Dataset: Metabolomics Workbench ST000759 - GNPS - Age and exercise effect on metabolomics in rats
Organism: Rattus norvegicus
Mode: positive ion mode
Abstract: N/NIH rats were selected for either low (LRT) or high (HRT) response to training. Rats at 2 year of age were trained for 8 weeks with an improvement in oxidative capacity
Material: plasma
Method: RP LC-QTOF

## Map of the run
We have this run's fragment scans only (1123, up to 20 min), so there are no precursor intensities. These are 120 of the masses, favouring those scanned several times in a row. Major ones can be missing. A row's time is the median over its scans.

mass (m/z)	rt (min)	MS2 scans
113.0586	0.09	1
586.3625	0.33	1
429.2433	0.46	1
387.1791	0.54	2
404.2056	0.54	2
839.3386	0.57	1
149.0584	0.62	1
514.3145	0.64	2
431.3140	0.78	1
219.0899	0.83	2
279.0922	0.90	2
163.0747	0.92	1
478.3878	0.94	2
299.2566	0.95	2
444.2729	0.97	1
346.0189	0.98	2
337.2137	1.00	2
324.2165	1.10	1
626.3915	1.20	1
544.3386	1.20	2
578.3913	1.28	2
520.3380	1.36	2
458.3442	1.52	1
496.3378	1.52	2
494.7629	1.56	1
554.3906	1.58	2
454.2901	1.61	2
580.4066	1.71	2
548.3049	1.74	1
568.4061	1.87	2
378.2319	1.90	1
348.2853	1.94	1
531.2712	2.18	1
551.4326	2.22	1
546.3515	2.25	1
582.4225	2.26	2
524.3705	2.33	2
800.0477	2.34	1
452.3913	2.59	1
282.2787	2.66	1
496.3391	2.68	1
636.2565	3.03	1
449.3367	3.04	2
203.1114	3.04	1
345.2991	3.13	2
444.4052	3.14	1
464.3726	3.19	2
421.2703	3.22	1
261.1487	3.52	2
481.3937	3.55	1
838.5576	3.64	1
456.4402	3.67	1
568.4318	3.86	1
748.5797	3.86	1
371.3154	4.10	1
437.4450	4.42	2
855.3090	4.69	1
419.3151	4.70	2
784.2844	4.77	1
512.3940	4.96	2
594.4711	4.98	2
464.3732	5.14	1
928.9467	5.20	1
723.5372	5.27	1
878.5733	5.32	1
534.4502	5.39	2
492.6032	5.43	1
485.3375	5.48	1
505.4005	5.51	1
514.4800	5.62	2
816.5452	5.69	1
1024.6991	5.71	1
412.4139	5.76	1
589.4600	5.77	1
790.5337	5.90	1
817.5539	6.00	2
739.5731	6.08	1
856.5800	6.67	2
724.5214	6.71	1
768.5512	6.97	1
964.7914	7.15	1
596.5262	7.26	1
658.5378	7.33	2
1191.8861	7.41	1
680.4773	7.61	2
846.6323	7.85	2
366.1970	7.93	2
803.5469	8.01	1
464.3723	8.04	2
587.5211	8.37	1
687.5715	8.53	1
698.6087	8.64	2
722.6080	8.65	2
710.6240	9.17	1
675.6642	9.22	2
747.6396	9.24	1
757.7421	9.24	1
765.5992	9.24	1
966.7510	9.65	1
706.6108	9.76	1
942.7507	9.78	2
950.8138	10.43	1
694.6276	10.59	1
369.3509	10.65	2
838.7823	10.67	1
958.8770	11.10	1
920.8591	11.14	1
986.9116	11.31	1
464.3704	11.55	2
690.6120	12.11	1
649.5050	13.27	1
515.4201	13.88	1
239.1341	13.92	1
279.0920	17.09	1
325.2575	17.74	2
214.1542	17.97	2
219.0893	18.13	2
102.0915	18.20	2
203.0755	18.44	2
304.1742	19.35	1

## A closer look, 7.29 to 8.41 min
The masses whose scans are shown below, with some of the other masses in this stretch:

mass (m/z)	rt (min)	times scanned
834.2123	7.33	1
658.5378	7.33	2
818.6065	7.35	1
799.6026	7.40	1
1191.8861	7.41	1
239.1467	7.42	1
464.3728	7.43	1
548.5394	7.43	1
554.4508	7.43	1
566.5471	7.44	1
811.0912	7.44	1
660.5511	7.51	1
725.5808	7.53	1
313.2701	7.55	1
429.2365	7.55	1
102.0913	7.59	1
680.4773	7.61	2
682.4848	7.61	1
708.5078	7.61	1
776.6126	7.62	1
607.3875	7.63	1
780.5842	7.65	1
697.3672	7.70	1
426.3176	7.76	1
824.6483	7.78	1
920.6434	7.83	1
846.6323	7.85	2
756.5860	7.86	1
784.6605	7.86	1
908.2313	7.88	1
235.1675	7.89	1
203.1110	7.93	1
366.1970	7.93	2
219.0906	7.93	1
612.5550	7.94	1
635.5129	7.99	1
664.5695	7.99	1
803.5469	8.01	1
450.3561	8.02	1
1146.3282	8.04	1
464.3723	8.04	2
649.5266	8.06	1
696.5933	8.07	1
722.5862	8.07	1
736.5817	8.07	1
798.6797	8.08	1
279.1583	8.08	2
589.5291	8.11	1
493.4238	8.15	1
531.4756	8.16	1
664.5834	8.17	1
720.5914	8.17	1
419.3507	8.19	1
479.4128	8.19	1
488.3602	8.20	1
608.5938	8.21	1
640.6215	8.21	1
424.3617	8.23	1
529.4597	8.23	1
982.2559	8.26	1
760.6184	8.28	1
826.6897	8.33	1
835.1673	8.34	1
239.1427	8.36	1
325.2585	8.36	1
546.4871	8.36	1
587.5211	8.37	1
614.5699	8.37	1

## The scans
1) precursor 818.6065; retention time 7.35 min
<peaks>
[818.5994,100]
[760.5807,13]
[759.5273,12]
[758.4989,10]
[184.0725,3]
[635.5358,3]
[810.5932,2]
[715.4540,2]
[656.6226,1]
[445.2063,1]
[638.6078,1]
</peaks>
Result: Probably PC O-40:7, C48H84NO7P, as [M+H]+.
Assigned peaks:
184.0725 C5H15NO4P+
638.6078 C40H80NO4+
759.5273 C45H76O7P+ (C3H9N lost)
760.5807 C46H81O6P+•
818.5994 C48H85NO7P+ (precursor)

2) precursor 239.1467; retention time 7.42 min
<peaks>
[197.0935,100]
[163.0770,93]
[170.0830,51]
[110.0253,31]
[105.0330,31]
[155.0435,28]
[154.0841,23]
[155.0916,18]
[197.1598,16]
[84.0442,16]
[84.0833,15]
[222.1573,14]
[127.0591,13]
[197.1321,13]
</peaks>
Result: Small ions: 84.0442 C4H6NO+. Possible markers: 84.0442 (glutamate or glutamine fragment).

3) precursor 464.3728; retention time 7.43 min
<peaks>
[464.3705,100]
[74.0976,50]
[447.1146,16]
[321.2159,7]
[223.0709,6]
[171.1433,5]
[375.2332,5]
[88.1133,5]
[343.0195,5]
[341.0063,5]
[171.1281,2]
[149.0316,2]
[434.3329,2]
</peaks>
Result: Tentative composition C28H50NO4+. This scan alone may not settle the call.

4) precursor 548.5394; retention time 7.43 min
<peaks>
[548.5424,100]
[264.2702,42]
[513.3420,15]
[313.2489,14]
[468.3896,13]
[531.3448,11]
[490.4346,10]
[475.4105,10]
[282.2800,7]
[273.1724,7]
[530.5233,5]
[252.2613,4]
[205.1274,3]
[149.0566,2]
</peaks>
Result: Tentative composition C36H70NO2+.

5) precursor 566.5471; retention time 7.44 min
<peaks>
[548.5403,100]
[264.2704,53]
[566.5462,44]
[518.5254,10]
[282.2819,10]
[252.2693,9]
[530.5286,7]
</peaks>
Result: C36H72NO3+; most likely C36H71NO3 as [M+H]+. No structure assigned. Class: Sphingolipids. This scan alone may not settle the call.
Assigned peaks:
252.2693 C17H34N+
530.5286 C36H68NO+ (2 H2O lost)
548.5403 C36H70NO2+ (H2O lost)
566.5462 C36H72NO3+ (precursor)

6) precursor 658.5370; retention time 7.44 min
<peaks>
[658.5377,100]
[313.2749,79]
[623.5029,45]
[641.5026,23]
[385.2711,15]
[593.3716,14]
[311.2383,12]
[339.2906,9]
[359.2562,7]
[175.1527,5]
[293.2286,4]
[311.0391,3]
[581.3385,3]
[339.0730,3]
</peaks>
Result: Tentative composition C41H72NO5+. Class: Glycerolipids. This scan alone may not settle the call.
Assigned peaks:
311.2383 C22H31O+
313.2749 C19H37O3+
339.2906 C21H39O3+
359.2562 C23H35O3+
385.2711 C25H37O3+
623.5029 C41H67O4+ (H2O + NH3 lost)
658.5377 C41H72NO5+ (precursor)

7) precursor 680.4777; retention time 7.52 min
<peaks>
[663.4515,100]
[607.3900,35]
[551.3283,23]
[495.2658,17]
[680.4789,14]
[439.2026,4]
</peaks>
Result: Likely Tris(2,4-di-tert-butylphenyl)phosphate, CC(C)(C)c1ccc(OP(=O)(Oc2ccc(C(C)(C)C)cc2C(C)(C)C)Oc2ccc(C(C)(C)C)cc2C(C)(C)C)c(C(C)(C)C)c1 (C42H63O4P, [M+NH4]+). Class: Organic phosphoric acids and derivatives.
Chance of each structure for C42H63O4P [M+NH4]+:
Tris(2,4-di-tert-butylphenyl)phosphate, CC(C)(C)c1ccc(OP(=O)(Oc2ccc(C(C)(C)C)cc2C(C)(C)C)Oc2ccc(C(C)(C)C)cc2C(C)(C)C)c(C(C)(C)C)c1: 73%
tris(3,5-ditert-butylphenyl) phosphate, CC(C)(C)c1cc(OP(=O)(Oc2cc(C(C)(C)C)cc(C(C)(C)C)c2)Oc2cc(C(C)(C)C)cc(C(C)(C)C)c2)cc(C(C)(C)C)c1: 4%
not listed: 23%
Assigned peaks:
439.2026 C26H32O4P+
495.2658 C30H40O4P+
551.3283 C34H48O4P+
607.3900 C38H56O4P+ (C4H11N lost)
663.4515 C42H64O4P+ (NH3 lost)
680.4789 C42H67NO4P+ (precursor)

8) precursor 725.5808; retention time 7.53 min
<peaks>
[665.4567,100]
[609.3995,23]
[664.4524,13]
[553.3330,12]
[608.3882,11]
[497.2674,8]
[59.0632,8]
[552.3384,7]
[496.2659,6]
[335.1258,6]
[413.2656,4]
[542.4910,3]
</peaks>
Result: The ion is C45H77N2O5+. Another ion of the same compound would help confirm this.

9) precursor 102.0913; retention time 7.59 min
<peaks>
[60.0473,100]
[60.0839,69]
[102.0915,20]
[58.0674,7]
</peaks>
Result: Tentative composition C5H12NO+.

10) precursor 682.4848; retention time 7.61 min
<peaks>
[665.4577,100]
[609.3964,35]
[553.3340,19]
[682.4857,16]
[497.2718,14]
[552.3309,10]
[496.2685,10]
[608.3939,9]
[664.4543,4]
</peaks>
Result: Tentative composition C42H67NO4P+. The selected precursor is its M+2 isotope peak.

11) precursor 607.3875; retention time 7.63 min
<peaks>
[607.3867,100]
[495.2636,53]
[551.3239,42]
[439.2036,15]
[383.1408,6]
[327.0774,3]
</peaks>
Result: C38H56O4P+; most likely C38H55O4P as [M+H]+. No structure assigned. Class: Organic phosphoric acids and derivatives.
Chance of each structure for C38H55O4P [M+H]+:
CC(C)(C)c1ccc(OP(=O)(Oc2ccc(C(C)(C)C)cc2C(C)(C)C)Oc2ccc(C(C)(C)C)cc2C(C)(C)C)cc1 (in silico): 16%
(2-tert-butylphenyl) bis(2,4-ditert-butylphenyl) phosphate, CC(C)(C)c1ccc(OP(=O)(Oc2ccccc2C(C)(C)C)Oc2ccc(C(C)(C)C)cc2C(C)(C)C)c(C(C)(C)C)c1: 4%
not listed: 80%
Assigned peaks:
327.0774 C18H16O4P+
383.1408 C22H24O4P+
439.2036 C26H32O4P+
495.2636 C30H40O4P+
607.3867 C38H56O4P+ (precursor)

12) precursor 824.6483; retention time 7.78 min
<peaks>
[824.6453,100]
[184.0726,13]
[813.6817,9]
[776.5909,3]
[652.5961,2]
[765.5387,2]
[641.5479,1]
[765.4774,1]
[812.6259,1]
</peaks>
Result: Lipid: PC O-40:4 (C48H90NO7P, [M+H]+). Only the total of carbons and double bonds is known.
Assigned peaks:
184.0726 C5H15NO4P+
641.5479 C42H73O4+
776.5909 C46H83NO6P+
824.6453 C48H91NO7P+ (precursor)

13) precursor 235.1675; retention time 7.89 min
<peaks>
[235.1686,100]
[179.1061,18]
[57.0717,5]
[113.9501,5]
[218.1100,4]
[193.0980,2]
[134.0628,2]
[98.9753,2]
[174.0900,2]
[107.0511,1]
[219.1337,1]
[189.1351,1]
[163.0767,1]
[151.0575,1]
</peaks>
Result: [M+H]+ of C15H22O2; best candidate, uncertain: 3,5-Ditert-butyl-4-hydroxybenzaldehyde, CC(C)(C)c1cc(C=O)cc(C(C)(C)C)c1O. The call may need more than this one scan.
Chance of each structure for C15H22O2 [M+H]+:
3,5-Ditert-butyl-4-hydroxybenzaldehyde, CC(C)(C)c1cc(C=O)cc(C(C)(C)C)c1O: 56%
3,5-Di-tert-butylsalicylaldehyde, CC(C)(C)c1cc(C=O)c(O)c(C(C)(C)C)c1: 4%
not listed: 40%
Assigned peaks:
179.1061 C11H15O2+ (C4H8 lost)
235.1686 C15H23O2+ (precursor)

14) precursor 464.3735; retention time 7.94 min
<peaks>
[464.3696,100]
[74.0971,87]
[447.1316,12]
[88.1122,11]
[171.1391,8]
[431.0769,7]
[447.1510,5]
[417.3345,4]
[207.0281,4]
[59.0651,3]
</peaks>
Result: Ranked ion formulas (unconfirmed): C28H50NO4+ 0.26. Small ions: 88.1122 C5H14N+, 74.0971 C4H12N+.

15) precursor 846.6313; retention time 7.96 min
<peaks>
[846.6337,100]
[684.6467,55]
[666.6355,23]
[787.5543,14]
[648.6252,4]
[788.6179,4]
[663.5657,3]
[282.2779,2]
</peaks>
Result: Elutes with scan 12, and the two masses fit one molecule, C48H90NO7P, as [M+H]+ there and [M+Na]+ here. That would make the ion C48H90NNaO7P+.

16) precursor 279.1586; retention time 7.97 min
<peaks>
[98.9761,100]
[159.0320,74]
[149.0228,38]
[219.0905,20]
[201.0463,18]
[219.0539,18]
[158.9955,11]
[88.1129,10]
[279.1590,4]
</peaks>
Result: Likely calcium adduct ion: CaC10H27N2O4+.

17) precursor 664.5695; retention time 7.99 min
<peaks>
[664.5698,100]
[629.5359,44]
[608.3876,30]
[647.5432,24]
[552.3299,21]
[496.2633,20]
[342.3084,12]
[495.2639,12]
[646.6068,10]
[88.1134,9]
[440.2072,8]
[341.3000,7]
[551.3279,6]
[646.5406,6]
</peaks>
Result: Tentative composition C40H75N2O5+. The selected precursor is its M+1 isotope peak.

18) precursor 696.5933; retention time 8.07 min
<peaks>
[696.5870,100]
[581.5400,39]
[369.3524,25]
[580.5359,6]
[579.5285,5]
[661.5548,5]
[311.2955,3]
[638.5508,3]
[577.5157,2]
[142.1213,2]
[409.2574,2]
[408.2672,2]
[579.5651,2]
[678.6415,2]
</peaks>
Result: Tentative composition C45H78NO4+.
Assigned peaks:
311.2955 C20H39O2+
369.3524 C27H45+
577.5157 C37H69O4+
638.5508 C42H72NO3+ (C3H6O lost)
661.5548 C45H73O3+ (H2O + NH3 lost)
696.5870 C45H78NO4+ (precursor)

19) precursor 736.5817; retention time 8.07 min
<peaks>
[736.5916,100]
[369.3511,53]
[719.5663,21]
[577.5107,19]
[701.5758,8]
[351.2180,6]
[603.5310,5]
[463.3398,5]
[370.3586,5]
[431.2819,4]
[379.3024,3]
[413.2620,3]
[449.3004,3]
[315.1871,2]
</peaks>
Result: C47H78NO5+; most likely C47H74O5 as [M+NH4]+. No structure assigned. Class: Steroids and steroid derivatives.
Assigned peaks:
351.2180 C20H31O5+
369.3511 C27H45+
463.3398 C28H47O5+
603.5310 C39H71O4+
701.5758 C47H75NO3+•
736.5916 C47H78NO5+ (precursor)

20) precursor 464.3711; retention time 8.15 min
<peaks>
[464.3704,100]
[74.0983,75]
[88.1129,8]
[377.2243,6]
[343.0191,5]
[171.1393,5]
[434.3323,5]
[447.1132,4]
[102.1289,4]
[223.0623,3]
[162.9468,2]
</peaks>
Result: Tentative composition C28H50NO4+. This scan alone may not settle the call.

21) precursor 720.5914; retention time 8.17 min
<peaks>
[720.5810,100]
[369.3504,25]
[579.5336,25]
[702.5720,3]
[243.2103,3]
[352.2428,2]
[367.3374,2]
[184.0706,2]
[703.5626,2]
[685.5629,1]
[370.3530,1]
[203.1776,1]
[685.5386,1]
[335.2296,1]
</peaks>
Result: [M+NH4]+ of C47H74O4; best candidate, uncertain: CCCCCC(O)C=CC1C(=O)C=CC1CC=CCCCC(=O)OC1CCC2(C)C(=CCC3C2CCC2(C)C(C(C)CCCC(C)C)CCC32)C1. Class: Steroids and steroid derivatives.
Chance of each structure for C47H74O4 [M+NH4]+:
CCCCCC(O)C=CC1C(=O)C=CC1CC=CCCCC(=O)OC1CCC2(C)C(=CCC3C2CCC2(C)C(C(C)CCCC(C)C)CCC32)C1: 69%
not listed: 31%
Assigned peaks:
243.2103 C18H27+
367.3374 C27H43+
369.3504 C27H45+
579.5336 C37H71O4+
703.5626 C47H75O4+ (NH3 lost)

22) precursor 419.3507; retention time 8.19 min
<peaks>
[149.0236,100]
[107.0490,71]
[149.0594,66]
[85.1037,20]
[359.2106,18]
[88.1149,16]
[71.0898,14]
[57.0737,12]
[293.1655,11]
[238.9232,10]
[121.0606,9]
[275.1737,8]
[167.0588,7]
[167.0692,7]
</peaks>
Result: Tentative composition C27H47O3+. This scan alone may not settle the call.

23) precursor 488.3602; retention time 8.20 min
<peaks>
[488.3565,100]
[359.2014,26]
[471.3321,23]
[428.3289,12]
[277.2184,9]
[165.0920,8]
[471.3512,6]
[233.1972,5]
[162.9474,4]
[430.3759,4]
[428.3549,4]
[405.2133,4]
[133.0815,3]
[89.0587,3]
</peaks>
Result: Small ions: 89.0587 C4H9O2+.

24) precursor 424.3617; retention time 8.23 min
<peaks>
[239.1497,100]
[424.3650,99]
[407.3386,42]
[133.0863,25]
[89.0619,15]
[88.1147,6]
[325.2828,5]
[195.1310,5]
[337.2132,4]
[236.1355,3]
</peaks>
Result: [M+NH4]+ of C22H46O6; a weak lead is Laureth-5, CCCCCCCCCCCCOCCOCCOCCOCCOCCO or something close to it. The call may need more than this one scan.
Chance of each structure for C22H46O6 [M+NH4]+:
Laureth-5, CCCCCCCCCCCCOCCOCCOCCOCCOCCO: 46%
not listed: 54%
Assigned peaks:
239.1497 C10H23O6+
407.3386 C22H47O6+ (NH3 lost)
424.3650 C22H50NO6+ (precursor)

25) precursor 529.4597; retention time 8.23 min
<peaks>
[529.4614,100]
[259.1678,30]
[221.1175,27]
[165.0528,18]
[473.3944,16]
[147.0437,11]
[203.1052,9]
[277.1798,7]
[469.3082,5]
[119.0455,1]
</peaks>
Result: [M+H]+ of C35H60O3; a weak lead is CCCCCCCCCCCCCCCCCCOC(=O)C=Cc1cc(C(C)(C)C)c(O)c(C(C)(C)C)c1 or something close to it.
Assigned peaks:
147.0437 C9H7O2+
203.1052 C13H15O2+
221.1175 C13H17O3+
259.1678 C17H23O2+
277.1798 C17H25O3+
529.4614 C35H61O3+ (precursor)

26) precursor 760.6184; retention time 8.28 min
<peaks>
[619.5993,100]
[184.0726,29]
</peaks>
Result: The ion is C43H87NO7P+.
Assigned peaks:
184.0726 C5H15NO4P+
619.5993 C41H79O3+

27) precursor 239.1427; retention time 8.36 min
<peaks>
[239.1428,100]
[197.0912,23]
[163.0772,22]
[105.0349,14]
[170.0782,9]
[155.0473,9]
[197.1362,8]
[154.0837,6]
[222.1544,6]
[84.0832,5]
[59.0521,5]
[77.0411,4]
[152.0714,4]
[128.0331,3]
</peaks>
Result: No annotation.

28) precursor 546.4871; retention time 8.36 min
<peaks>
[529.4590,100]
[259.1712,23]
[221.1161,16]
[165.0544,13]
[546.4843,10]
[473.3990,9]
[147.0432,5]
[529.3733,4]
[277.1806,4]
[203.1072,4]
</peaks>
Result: The ion is C35H64NO3+.
Assigned peaks:
147.0432 C9H7O2+
165.0544 C9H9O3+
203.1072 C13H15O2+
221.1161 C13H17O3+
277.1806 C17H25O3+
473.3990 C31H53O3+ (C4H11N lost)
529.4590 C35H61O3+ (NH3 lost)
546.4843 C35H64NO3+ (precursor)

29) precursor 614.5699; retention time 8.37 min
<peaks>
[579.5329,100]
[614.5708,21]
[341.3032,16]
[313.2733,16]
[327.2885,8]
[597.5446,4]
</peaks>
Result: Tentative composition C37H76NO5+.
Assigned peaks:
313.2733 C19H37O3+
327.2885 C20H39O3+
341.3032 C21H41O3+
579.5329 C37H71O4+ (H2O + NH3 lost)
614.5708 C37H76NO5+ (precursor)

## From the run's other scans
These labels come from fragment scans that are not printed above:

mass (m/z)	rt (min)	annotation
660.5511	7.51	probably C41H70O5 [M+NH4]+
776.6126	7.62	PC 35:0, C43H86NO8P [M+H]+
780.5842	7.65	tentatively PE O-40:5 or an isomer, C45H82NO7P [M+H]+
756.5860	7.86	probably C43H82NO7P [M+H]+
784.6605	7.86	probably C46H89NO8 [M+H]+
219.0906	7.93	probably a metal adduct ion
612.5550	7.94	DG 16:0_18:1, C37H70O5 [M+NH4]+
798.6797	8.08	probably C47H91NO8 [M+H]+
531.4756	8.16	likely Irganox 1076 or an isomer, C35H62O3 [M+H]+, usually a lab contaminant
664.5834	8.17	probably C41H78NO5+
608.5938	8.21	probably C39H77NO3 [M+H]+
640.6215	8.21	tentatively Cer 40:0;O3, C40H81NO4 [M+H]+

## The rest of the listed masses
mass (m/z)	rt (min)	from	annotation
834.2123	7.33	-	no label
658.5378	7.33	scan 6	tentatively C41H72NO5+
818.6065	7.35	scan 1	likely PC O-40:7, C48H84NO7P [M+H]+
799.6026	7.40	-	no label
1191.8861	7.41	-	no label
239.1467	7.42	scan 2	no label
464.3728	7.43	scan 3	tentatively C28H50NO4+
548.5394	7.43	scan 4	tentatively C36H70NO2+
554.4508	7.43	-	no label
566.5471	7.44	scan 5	probably C36H71NO3 [M+H]+
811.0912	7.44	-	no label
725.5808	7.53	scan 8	probably C45H77N2O5+
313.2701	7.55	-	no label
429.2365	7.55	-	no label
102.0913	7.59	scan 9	tentatively C5H12NO+
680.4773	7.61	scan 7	likely Tris(2,4-di-tert-butylphenyl)phosphate, C42H63O4P [M+NH4]+, usually a lab contaminant
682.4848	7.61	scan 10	perhaps an isotope peak of C42H67NO4P+
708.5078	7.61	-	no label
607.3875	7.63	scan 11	probably C38H55O4P [M+H]+
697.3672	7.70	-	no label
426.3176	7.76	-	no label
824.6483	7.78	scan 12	PC O-40:4, C48H90NO7P [M+H]+
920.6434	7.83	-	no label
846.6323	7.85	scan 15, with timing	probably [M+Na]+ of the molecule that gives 824.6483 (PC O-40:4)
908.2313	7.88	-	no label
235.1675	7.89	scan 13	tentatively 3,5-Ditert-butyl-4-hydroxybenzaldehyde, C15H22O2 [M+H]+, usually a lab contaminant
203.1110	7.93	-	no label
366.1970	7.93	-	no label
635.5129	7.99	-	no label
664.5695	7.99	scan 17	perhaps an isotope peak of C40H75N2O5+
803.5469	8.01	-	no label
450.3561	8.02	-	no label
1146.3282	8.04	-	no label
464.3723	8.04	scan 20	tentatively C28H50NO4+
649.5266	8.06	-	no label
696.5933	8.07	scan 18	tentatively C45H78NO4+
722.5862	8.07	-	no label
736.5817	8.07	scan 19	probably C47H74O5 [M+NH4]+
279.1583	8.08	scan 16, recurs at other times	probably a calcium adduct ion (perhaps background, or a peak's tail)
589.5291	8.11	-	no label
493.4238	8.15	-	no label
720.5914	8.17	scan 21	tentatively CCCCCC(O)C=CC1C(=O)C=CC1CC=CCCCC(=O)OC1CCC2(C)C(=CCC3C2CCC2(C)C(C(C)CCCC(C)C)CCC32)C1, C47H74O4 [M+NH4]+
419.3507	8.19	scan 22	tentatively C27H47O3+
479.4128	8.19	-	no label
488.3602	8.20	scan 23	no label
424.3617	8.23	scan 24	tentatively Laureth-5 or an isomer, C22H46O6 [M+NH4]+, usually a lab contaminant
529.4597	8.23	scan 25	tentatively CCCCCCCCCCCCCCCCCCOC(=O)C=Cc1cc(C(C)(C)C)c(O)c(C(C)(C)C)c1 or an isomer, C35H60O3 [M+H]+, usually a lab contaminant
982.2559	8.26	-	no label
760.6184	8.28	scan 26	C43H87NO7P+
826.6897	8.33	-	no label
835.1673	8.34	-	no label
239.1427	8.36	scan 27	no label
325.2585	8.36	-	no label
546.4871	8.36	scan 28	C35H64NO3+
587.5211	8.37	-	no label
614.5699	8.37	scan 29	tentatively C37H76NO5+

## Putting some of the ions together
- At 7.78 min, 2 masses probably come from one molecule, PC O-40:4 (C48H90NO7P): 824.6483 [M+H]+ and 846.6323 [M+Na]+.